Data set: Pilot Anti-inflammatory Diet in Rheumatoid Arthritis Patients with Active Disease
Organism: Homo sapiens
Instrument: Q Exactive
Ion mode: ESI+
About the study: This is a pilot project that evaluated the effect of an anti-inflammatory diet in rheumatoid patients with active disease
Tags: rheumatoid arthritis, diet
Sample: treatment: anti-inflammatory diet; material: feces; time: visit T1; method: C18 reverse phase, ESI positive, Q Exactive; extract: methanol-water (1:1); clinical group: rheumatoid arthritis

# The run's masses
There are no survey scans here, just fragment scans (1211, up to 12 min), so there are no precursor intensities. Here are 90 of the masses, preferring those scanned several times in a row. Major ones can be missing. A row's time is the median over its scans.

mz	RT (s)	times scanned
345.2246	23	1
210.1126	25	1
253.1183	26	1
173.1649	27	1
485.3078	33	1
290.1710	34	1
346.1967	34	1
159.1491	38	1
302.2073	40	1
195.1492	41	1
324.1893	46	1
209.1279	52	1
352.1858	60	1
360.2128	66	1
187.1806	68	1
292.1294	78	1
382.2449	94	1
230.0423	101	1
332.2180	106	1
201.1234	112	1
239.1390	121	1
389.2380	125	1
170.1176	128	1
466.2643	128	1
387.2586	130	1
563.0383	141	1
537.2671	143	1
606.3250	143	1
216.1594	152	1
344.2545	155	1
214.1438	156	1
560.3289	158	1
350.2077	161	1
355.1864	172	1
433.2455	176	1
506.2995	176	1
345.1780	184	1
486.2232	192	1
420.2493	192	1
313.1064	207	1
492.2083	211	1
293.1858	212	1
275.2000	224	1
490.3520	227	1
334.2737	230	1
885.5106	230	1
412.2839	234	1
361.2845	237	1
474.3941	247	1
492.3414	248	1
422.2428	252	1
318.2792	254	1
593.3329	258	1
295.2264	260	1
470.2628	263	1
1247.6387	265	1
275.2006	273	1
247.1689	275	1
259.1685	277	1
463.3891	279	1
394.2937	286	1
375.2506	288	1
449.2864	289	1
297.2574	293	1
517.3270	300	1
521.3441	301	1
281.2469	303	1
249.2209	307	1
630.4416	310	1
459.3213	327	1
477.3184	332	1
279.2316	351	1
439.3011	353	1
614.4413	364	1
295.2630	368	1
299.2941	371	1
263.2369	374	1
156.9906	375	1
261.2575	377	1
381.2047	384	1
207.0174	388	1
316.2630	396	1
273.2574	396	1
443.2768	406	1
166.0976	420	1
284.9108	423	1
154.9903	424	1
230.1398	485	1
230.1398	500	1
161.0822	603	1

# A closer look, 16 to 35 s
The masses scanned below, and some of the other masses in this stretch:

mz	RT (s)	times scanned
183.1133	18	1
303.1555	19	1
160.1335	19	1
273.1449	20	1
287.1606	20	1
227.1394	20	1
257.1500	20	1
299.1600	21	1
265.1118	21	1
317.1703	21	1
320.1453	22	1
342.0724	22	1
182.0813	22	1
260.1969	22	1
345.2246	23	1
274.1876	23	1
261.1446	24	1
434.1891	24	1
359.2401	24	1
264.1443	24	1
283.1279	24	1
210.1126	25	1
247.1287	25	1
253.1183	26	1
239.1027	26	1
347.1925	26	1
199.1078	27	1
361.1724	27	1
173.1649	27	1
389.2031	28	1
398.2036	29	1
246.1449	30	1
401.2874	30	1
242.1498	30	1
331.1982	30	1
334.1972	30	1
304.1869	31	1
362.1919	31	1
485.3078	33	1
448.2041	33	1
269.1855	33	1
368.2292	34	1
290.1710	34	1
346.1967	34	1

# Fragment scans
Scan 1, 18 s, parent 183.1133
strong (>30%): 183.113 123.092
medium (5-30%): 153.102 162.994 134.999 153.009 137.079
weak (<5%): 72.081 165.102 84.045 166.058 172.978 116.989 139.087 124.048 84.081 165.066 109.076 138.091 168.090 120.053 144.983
Tentative composition C9H15N2O2+.
Annotated peaks: m/z 72.081 C4H10N+ | m/z 84.045 C4H6NO+ | m/z 123.092 C7H11N2+ | m/z 153.102 C8H13N2O+ | m/z 165.102 C9H13N2O+ | m/z 183.113 C9H15N2O2+ precursor

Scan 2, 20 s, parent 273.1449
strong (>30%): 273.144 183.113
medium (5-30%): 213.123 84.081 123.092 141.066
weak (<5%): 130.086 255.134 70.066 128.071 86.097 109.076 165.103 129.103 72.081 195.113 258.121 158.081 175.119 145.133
Ion formula C12H21N2O5+; adduct and structure open. Class: Carboxylic acids and derivatives.
Annotated peaks: m/z 70.066 C4H8N+ | m/z 84.081 C5H10N+ | m/z 123.092 C7H11N2+ | m/z 128.071 C6H10NO2+ | m/z 130.086 C6H12NO2+ | m/z 141.066 C6H9N2O2+ | m/z 183.113 C9H15N2O2+ | m/z 213.123 C10H17N2O3+ | m/z 255.134 C12H19N2O4+ | m/z 273.144 C12H21N2O5+ precursor

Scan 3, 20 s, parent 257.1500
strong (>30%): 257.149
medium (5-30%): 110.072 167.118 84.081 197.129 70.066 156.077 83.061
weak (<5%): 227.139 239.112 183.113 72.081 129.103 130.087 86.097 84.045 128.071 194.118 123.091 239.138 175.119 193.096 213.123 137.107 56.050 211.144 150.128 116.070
Tentative composition C12H21N2O4+. A better scan would help confirm this.
Annotated peaks: m/z 56.050 C3H6N+ | m/z 70.066 C4H8N+ | m/z 72.081 C4H10N+ | m/z 83.061 C4H7N2+ | m/z 84.045 C4H6NO+ | m/z 84.081 C5H10N+ | m/z 86.097 C5H12N+ | m/z 116.070 C5H10NO2+ | m/z 123.091 C7H11N2+ | m/z 128.071 C6H10NO2+ | m/z 129.103 C6H13N2O+ | m/z 130.087 C6H12NO2+ | m/z 137.107 C8H13N2+ | m/z 150.128 C10H16N+ | m/z 167.118 C9H15N2O+ | m/z 183.113 C9H15N2O2+ | m/z 194.118 C11H16NO2+ | m/z 197.129 C10H17N2O2+ | m/z 211.144 C11H19N2O2+ | m/z 213.123 C10H17N2O3+ | m/z 227.139 C11H19N2O3+ | m/z 257.149 C12H21N2O4+ precursor

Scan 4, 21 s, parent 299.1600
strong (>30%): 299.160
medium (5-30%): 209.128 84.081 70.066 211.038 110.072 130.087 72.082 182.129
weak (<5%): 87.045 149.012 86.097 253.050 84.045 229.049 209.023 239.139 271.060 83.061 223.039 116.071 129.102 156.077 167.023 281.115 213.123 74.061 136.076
Ion formula C14H23N2O5+; adduct and structure open. This ion alone may not settle the call.
Annotated peaks: m/z 70.066 C4H8N+ | m/z 72.082 C4H10N+ | m/z 74.061 C3H8NO+ | m/z 83.061 C4H7N2+ | m/z 84.045 C4H6NO+ | m/z 84.081 C5H10N+ | m/z 86.097 C5H12N+ | m/z 87.045 C4H7O2+ | m/z 116.071 C5H10NO2+ | m/z 129.102 C6H13N2O+ | m/z 130.087 C6H12NO2+ | m/z 136.076 C8H10NO+ | m/z 209.128 C11H17N2O2+ | m/z 213.123 C10H17N2O3+ | m/z 239.139 C12H19N2O3+ | m/z 299.160 C14H23N2O5+ precursor

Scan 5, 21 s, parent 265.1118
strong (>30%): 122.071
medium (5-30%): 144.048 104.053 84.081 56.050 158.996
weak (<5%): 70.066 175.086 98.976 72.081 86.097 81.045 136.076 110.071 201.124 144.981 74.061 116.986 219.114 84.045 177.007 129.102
Ion formula C12H17N4OS+; adduct and structure open. Class: Diazines.
Annotated peaks: m/z 56.050 C3H6N+ | m/z 70.066 C4H8N+ | m/z 72.081 C4H10N+ | m/z 84.081 C5H10N+ | m/z 104.053 C4H10NS+ | m/z 122.071 C6H8N3+ | m/z 144.048 C6H10NOS+ | m/z 175.086 C10H11N2O+

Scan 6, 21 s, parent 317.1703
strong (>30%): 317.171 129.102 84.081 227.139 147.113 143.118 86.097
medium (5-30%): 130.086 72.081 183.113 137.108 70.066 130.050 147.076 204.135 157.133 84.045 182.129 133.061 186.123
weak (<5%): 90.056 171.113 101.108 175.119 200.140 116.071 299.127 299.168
Ion C14H25N2O6+, likely [M+H]+ of C14H24N2O6; structure open. Class: Carboxylic acids and derivatives.
Annotated peaks: m/z 70.066 C4H8N+ | m/z 72.081 C4H10N+ | m/z 84.045 C4H6NO+ | m/z 84.081 C5H10N+ | m/z 86.097 C5H12N+ | m/z 90.056 C3H8NO2+ | m/z 101.108 C5H13N2+ | m/z 116.071 C5H10NO2+ | m/z 129.102 C6H13N2O+ | m/z 130.050 C5H8NO3+ | m/z 130.086 C6H12NO2+ | m/z 133.061 C4H9N2O3+ | m/z 137.108 C8H13N2+ | m/z 143.118 C7H15N2O+ | m/z 147.076 C5H11N2O3+ | m/z 147.113 C6H15N2O2+ | m/z 157.133 C8H17N2O+ | m/z 171.113 C8H15N2O2+ | m/z 183.113 C9H15N2O2+ | m/z 227.139 C11H19N2O3+ | m/z 317.171 C14H25N2O6+ precursor

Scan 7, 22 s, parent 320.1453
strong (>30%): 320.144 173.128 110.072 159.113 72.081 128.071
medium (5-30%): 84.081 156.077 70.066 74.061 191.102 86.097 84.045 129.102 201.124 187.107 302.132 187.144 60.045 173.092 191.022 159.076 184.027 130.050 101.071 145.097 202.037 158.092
Ion C12H22N3O7+, likely [M+H]+ of C12H21N3O7; structure open.
Annotated peaks: m/z 60.045 C2H6NO+ | m/z 70.066 C4H8N+ | m/z 72.081 C4H10N+ | m/z 74.061 C3H8NO+ | m/z 84.045 C4H6NO+ | m/z 84.081 C5H10N+ | m/z 86.097 C5H12N+ | m/z 101.071 C4H9N2O+ | m/z 110.072 C5H8N3+ | m/z 128.071 C6H10NO2+ | m/z 129.102 C6H13N2O+ | m/z 130.050 C5H8NO3+ | m/z 145.097 C6H13N2O2+ | m/z 156.077 C6H10N3O2+ | m/z 158.092 C6H12N3O2+ | m/z 159.076 C6H11N2O3+ | m/z 159.113 C7H15N2O2+ | m/z 173.092 C7H13N2O3+ | m/z 173.128 C8H17N2O2+ | m/z 187.107 C8H15N2O3+ | m/z 187.144 C9H19N2O2+ | m/z 191.022 C9H5NO4+• | m/z 191.102 C7H15N2O4+ | m/z 201.124 C9H17N2O3+ | m/z 202.037 C10H6N2O3+• | m/z 320.144 C12H22N3O7+ precursor

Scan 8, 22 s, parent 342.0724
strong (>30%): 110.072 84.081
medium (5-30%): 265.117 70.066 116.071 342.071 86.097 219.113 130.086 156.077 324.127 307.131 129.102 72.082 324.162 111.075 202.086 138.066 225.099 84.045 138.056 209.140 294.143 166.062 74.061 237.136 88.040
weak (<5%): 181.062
Fragments with one fitting formula: 156.077 C6H10N3O2+, 138.066 C6H8N3O+, 130.086 C6H12NO2+, 129.102 C6H13N2O+, 116.071 C5H10NO2+, 110.072 C5H8N3+, 88.040 C3H6NO2+, 86.097 C5H12N+, 84.081 C5H10N+, 84.045 C4H6NO+, 74.061 C3H8NO+, 72.082 C4H10N+, 70.066 C4H8N+.

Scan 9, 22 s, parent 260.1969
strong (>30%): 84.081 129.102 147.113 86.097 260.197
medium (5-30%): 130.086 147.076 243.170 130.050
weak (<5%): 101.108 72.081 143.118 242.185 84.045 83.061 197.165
Ion formula C12H26N3O3+; adduct and structure open. Class: Carboxylic acids and derivatives.
Annotated peaks: m/z 84.081 C5H10N+ | m/z 86.097 C5H12N+ | m/z 101.108 C5H13N2+ | m/z 129.102 C6H13N2O+ | m/z 130.050 C5H8NO3+ | m/z 130.086 C6H12NO2+ | m/z 147.076 C5H11N2O3+ | m/z 147.113 C6H15N2O2+ | m/z 243.170 C12H23N2O3+ | m/z 260.197 C12H26N3O3+ precursor

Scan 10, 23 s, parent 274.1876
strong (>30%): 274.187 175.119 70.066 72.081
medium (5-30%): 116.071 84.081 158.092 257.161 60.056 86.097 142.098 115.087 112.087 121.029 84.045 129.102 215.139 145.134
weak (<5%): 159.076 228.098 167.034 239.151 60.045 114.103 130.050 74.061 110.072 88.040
Ion C11H24N5O3+, likely [M+H]+ of C11H23N5O3; structure open. Class: Carboxylic acids and derivatives.
Annotated peaks: m/z 60.045 C2H6NO+ | m/z 70.066 C4H8N+ | m/z 72.081 C4H10N+ | m/z 74.061 C3H8NO+ | m/z 84.045 C4H6NO+ | m/z 84.081 C5H10N+ | m/z 86.097 C5H12N+ | m/z 88.040 C3H6NO2+ | m/z 110.072 C5H8N3+ | m/z 112.087 C5H10N3+ | m/z 114.103 C5H12N3+ | m/z 115.087 C5H11N2O+ | m/z 116.071 C5H10NO2+ | m/z 121.029 C7H5O2+ | m/z 129.102 C6H13N2O+ | m/z 130.050 C5H8NO3+ | m/z 142.098 C6H12N3O+ | m/z 145.134 C7H17N2O+ | m/z 158.092 C6H12N3O2+ | m/z 159.076 C6H11N2O3+ | m/z 175.119 C6H15N4O2+ | m/z 215.139 C10H19N2O3+ | m/z 239.151 C11H19N4O2+ | m/z 257.161 C11H21N4O3+ | m/z 274.187 C11H24N5O3+ precursor
Chance of each structure for C11H23N5O3 [M+H]+: 6% Arg-Val, CC(C)C(NC(=O)C(N)CCCNC(=N)N)C(=O)O | 4% Valylarginine, CC(C)C(N)C(=O)NC(CCCNC(=N)N)C(=O)O | 90% not listed

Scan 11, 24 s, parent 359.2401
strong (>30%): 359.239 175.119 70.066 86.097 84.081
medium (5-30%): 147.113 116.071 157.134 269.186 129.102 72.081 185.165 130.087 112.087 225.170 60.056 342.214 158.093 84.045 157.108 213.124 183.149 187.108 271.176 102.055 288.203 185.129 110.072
Level 3: related to the [M+H]+ ion of leucylisoleucylarginine, CCC(C)C(NC(=O)C(N)CC(C)C)C(=O)NC(CCCN=C(N)N)C(=O)O, with -C3H6 (-42.0470 Da). That gives C15H30N6O4 ([M+H]+). The scaffold is a hypothesis.
Annotated peaks: m/z 70.066 C4H8N+ | m/z 72.081 C4H10N+ | m/z 84.045 C4H6NO+ | m/z 84.081 C5H10N+ | m/z 86.097 C5H12N+ | m/z 102.055 C4H8NO2+ | m/z 110.072 C5H8N3+ | m/z 112.087 C5H10N3+ | m/z 116.071 C5H10NO2+ | m/z 129.102 C6H13N2O+ | m/z 130.087 C6H12NO2+ | m/z 147.113 C6H15N2O2+ | m/z 157.108 C6H13N4O+ | m/z 157.134 C8H17N2O+ | m/z 158.093 C6H12N3O2+ | m/z 175.119 C6H15N4O2+ | m/z 185.129 C9H17N2O2+ | m/z 187.108 C8H15N2O3+ | m/z 271.176 C12H23N4O3+ | m/z 288.203 C12H26N5O3+ | m/z 342.214 C15H28N5O4+ | m/z 359.239 C15H31N6O4+ precursor

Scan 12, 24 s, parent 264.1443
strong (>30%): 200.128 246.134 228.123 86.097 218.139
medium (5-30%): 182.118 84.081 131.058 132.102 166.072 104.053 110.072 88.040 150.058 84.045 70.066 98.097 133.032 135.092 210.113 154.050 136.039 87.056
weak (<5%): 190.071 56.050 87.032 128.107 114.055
Ion C11H22NO6+, likely [M+H]+ of C11H21NO6; structure open. Class: Carboxylic acids and derivatives.
Annotated peaks: m/z 56.050 C3H6N+ | m/z 70.066 C4H8N+ | m/z 84.045 C4H6NO+ | m/z 84.081 C5H10N+ | m/z 86.097 C5H12N+ | m/z 88.040 C3H6NO2+ | m/z 98.097 C6H12N+ | m/z 128.107 C7H14NO+ | m/z 132.102 C6H14NO2+ | m/z 136.039 C7H6NO2+ | m/z 182.118 C10H16NO2+ | m/z 190.071 C7H12NO5+ | m/z 200.128 C10H18NO3+ | m/z 210.113 C11H16NO3+ | m/z 218.139 C10H20NO4+ | m/z 228.123 C11H18NO4+ | m/z 246.134 C11H20NO5+
Chance of each structure for C11H21NO6 [M+H]+: 42% CC(C)CC(NCC(=O)C(O)C(O)CO)C(=O)O | 6% CC(C)CC(NCC1(O)OCC(O)C1O)C(=O)O (in silico) | 4% CCC(C)C(NCC(=O)C(O)C(O)CO)C(=O)O | 48% not listed

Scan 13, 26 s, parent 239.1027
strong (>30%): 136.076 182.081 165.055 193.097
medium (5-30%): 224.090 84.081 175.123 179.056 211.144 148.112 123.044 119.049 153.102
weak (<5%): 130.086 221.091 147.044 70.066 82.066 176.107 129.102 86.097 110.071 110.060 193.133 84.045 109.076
[M+H]+ of C11H14N2O4. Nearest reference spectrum Gly-Tyr, NCC(O)=NC(Cc1ccc(O)cc1)C(=O)O; the fit is partial, so an isomer is as likely.
Annotated peaks: m/z 119.049 C8H7O+ | m/z 123.044 C7H7O2+ | m/z 136.076 C8H10NO+ | m/z 147.044 C9H7O2+ | m/z 165.055 C9H9O3+ | m/z 182.081 C9H12NO3+ | m/z 193.097 C10H13N2O2+

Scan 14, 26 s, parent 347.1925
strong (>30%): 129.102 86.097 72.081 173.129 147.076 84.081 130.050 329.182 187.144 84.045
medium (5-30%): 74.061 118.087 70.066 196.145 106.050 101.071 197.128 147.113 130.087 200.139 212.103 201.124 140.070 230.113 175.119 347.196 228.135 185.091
Ion C14H27N4O6+, likely [M+H]+ of C14H26N4O6; structure open. Class: Polypeptides.
Annotated peaks: m/z 70.066 C4H8N+ | m/z 72.081 C4H10N+ | m/z 74.061 C3H8NO+ | m/z 84.045 C4H6NO+ | m/z 84.081 C5H10N+ | m/z 86.097 C5H12N+ | m/z 101.071 C4H9N2O+ | m/z 106.050 C3H8NO3+ | m/z 118.087 C5H12NO2+ | m/z 129.102 C6H13N2O+ | m/z 130.050 C5H8NO3+ | m/z 130.087 C6H12NO2+ | m/z 140.070 C7H10NO2+ | m/z 147.076 C5H11N2O3+ | m/z 147.113 C6H15N2O2+ | m/z 173.129 C8H17N2O2+ | m/z 175.119 C6H15N4O2+ | m/z 185.091 C8H13N2O3+ | m/z 187.144 C9H19N2O2+ | m/z 196.145 C10H18N3O+ | m/z 197.128 C10H17N2O2+ | m/z 201.124 C9H17N2O3+ | m/z 212.103 C9H14N3O3+ | m/z 228.135 C10H18N3O3+ | m/z 230.113 C9H16N3O4+ | m/z 329.182 C14H25N4O5+ | m/z 347.196 C14H27N4O6+ precursor

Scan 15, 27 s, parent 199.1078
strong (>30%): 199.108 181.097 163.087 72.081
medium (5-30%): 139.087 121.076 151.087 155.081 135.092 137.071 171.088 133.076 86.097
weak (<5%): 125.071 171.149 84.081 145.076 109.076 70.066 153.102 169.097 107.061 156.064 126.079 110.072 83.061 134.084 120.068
Ion C9H15N2O3+, likely [M+H]+ of C9H14N2O3; structure open. Class: Diazines.
Annotated peaks: m/z 72.081 C4H10N+ | m/z 84.081 C5H10N+ | m/z 86.097 C5H12N+ | m/z 109.076 C6H9N2+ | m/z 121.076 C7H9N2+ | m/z 125.071 C6H9N2O+ | m/z 133.076 C8H9N2+ | m/z 135.092 C8H11N2+ | m/z 137.071 C7H9N2O+ | m/z 139.087 C7H11N2O+ | m/z 145.076 C9H9N2+ | m/z 151.087 C8H11N2O+ | m/z 155.081 C7H11N2O2+ | m/z 163.087 C9H11N2O+ | m/z 181.097 C9H13N2O2+ | m/z 199.108 C9H15N2O3+ precursor
Chance of each structure for C9H14N2O3 [M+H]+: 26% 2-Methyl-3-(2',3',4'-trihydroxybutyl)pyrazine, Cc1nccnc1CC(O)C(O)CO | 22% 4-(6-methylpyrazin-2-yl)butane-1,2,3-triol, Cc1cncc(CC(O)C(O)CO)n1 | 52% not listed

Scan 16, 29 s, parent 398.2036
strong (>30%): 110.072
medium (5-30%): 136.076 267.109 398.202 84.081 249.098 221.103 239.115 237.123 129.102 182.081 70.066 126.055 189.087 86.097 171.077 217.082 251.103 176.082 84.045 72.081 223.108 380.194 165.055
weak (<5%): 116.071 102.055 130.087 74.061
Tentatively CC(C)CC(NC(=O)C(CCC(=O)O)NC(=O)C(N)Cc1cnc[nH]1)C(=O)O or a related isomer (C17H27N5O6, [M+H]+). Class: Polypeptides.
Annotated peaks: m/z 70.066 C4H8N+ | m/z 72.081 C4H10N+ | m/z 74.061 C3H8NO+ | m/z 84.045 C4H6NO+ | m/z 84.081 C5H10N+ | m/z 86.097 C5H12N+ | m/z 102.055 C4H8NO2+ | m/z 110.072 C5H8N3+ | m/z 116.071 C5H10NO2+ | m/z 126.055 C6H8NO2+ | m/z 129.102 C6H13N2O+ | m/z 130.087 C6H12NO2+ | m/z 136.076 C8H10NO+ | m/z 165.055 C9H9O3+ | m/z 171.077 C7H11N2O3+ | m/z 176.082 C9H10N3O+ | m/z 182.081 C9H12NO3+ | m/z 189.087 C7H13N2O4+ | m/z 217.082 C8H13N2O5+ | m/z 221.103 C10H13N4O2+ | m/z 223.108 C11H15N2O3+ | m/z 239.115 C10H15N4O3+ | m/z 249.098 C11H13N4O3+ | m/z 251.103 C12H15N2O4+ | m/z 267.109 C11H15N4O4+ | m/z 380.194 C17H26N5O5+ | m/z 398.202 C17H28N5O6+ precursor

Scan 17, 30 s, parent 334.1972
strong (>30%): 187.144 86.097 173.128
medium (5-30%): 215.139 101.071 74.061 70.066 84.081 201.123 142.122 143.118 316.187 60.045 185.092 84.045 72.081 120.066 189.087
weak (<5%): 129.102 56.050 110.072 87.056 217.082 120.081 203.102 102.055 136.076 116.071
Tentatively Leu-Thr-Thr, CC(C)CC(N)C(=O)NC(C(=O)NC(C(=O)O)C(C)O)C(C)O or a related isomer (C14H27N3O6, [M+H]+).
Annotated peaks: m/z 60.045 C2H6NO+ | m/z 70.066 C4H8N+ | m/z 72.081 C4H10N+ | m/z 74.061 C3H8NO+ | m/z 84.045 C4H6NO+ | m/z 84.081 C5H10N+ | m/z 86.097 C5H12N+ | m/z 101.071 C4H9N2O+ | m/z 120.066 C4H10NO3+ | m/z 129.102 C6H13N2O+ | m/z 142.122 C8H16NO+ | m/z 143.118 C7H15N2O+ | m/z 173.128 C8H17N2O2+ | m/z 185.092 C8H13N2O3+ | m/z 187.144 C9H19N2O2+ | m/z 189.087 C7H13N2O4+ | m/z 201.123 C9H17N2O3+ | m/z 215.139 C10H19N2O3+ | m/z 316.187 C14H26N3O5+
Chance of each structure for C14H27N3O6 [M+H]+: 28% Leu-Thr-Thr, CC(C)CC(N)C(=O)NC(C(=O)NC(C(=O)O)C(C)O)C(C)O | 8% Ile-Thr-Thr, CCC(C)C(N)C(=O)NC(C(=O)NC(C(=O)O)C(C)O)C(C)O | 64% not listed

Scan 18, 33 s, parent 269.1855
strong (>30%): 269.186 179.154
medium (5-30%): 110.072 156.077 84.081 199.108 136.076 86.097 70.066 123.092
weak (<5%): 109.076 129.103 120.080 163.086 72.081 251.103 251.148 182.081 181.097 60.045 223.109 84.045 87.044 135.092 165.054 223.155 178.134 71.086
Tentative composition C14H25N2O3+.
Annotated peaks: m/z 60.045 C2H6NO+ | m/z 70.066 C4H8N+ | m/z 71.086 C5H11+ | m/z 72.081 C4H10N+ | m/z 84.045 C4H6NO+ | m/z 84.081 C5H10N+ | m/z 86.097 C5H12N+ | m/z 87.044 C4H7O2+ | m/z 109.076 C6H9N2+ | m/z 120.080 C8H10N+ | m/z 123.092 C7H11N2+ | m/z 129.103 C6H13N2O+ | m/z 135.092 C8H11N2+ | m/z 136.076 C8H10NO+ | m/z 179.154 C11H19N2+ | m/z 181.097 C9H13N2O2+ | m/z 182.081 C9H12NO3+ | m/z 199.108 C9H15N2O3+ | m/z 269.186 C14H25N2O3+ precursor

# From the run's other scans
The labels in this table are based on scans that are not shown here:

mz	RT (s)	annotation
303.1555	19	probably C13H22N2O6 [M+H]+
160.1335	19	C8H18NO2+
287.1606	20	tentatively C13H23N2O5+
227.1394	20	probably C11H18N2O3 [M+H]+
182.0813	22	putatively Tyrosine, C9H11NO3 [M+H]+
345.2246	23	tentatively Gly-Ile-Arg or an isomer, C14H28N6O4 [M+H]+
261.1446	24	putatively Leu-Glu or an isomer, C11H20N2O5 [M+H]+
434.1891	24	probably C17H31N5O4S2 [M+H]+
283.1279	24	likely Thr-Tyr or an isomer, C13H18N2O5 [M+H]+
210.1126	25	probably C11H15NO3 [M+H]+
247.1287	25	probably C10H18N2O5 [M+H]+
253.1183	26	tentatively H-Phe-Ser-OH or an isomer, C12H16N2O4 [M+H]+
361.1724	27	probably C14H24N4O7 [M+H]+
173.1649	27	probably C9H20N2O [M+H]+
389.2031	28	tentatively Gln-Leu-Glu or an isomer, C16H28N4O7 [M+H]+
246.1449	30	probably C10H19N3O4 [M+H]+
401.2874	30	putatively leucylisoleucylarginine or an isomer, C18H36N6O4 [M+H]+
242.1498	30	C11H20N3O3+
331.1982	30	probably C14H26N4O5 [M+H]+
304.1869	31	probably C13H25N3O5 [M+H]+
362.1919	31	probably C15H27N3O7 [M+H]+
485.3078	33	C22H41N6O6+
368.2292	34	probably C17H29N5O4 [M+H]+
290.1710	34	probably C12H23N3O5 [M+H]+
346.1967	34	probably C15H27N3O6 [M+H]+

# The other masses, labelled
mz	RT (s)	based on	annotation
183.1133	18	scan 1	tentatively C9H15N2O2+
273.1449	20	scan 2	C12H21N2O5+
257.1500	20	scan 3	tentatively C12H21N2O4+
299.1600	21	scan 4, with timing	probably [M+H-H2O]+ of the molecule that gives 317.1703 (C14H24N2O6)
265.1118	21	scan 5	C12H17N4OS+
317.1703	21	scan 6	probably C14H24N2O6 [M+H]+
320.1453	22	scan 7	probably C12H21N3O7 [M+H]+
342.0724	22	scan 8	unknown
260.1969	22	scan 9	C12H26N3O3+
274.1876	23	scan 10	probably C11H23N5O3 [M+H]+
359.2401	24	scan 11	probably C15H30N6O4 [M+H]+
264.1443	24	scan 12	probably C11H21NO6 [M+H]+
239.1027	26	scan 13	tentatively Gly-Tyr or an isomer, C11H14N2O4 [M+H]+
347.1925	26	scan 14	probably C14H26N4O6 [M+H]+
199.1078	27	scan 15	probably C9H14N2O3 [M+H]+
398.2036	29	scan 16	tentatively CC(C)CC(NC(=O)C(CCC(=O)O)NC(=O)C(N)Cc1cnc[nH]1)C(=O)O or an isomer, C17H27N5O6 [M+H]+
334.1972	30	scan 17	tentatively Leu-Thr-Thr or an isomer, C14H27N3O6 [M+H]+
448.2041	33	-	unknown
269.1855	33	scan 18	tentatively C14H25N2O3+

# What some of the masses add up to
- At 21 s, 2 masses probably come from one molecule, C14H24N2O6: 317.1703 [M+H]+ and 299.1600 [M+H-H2O]+.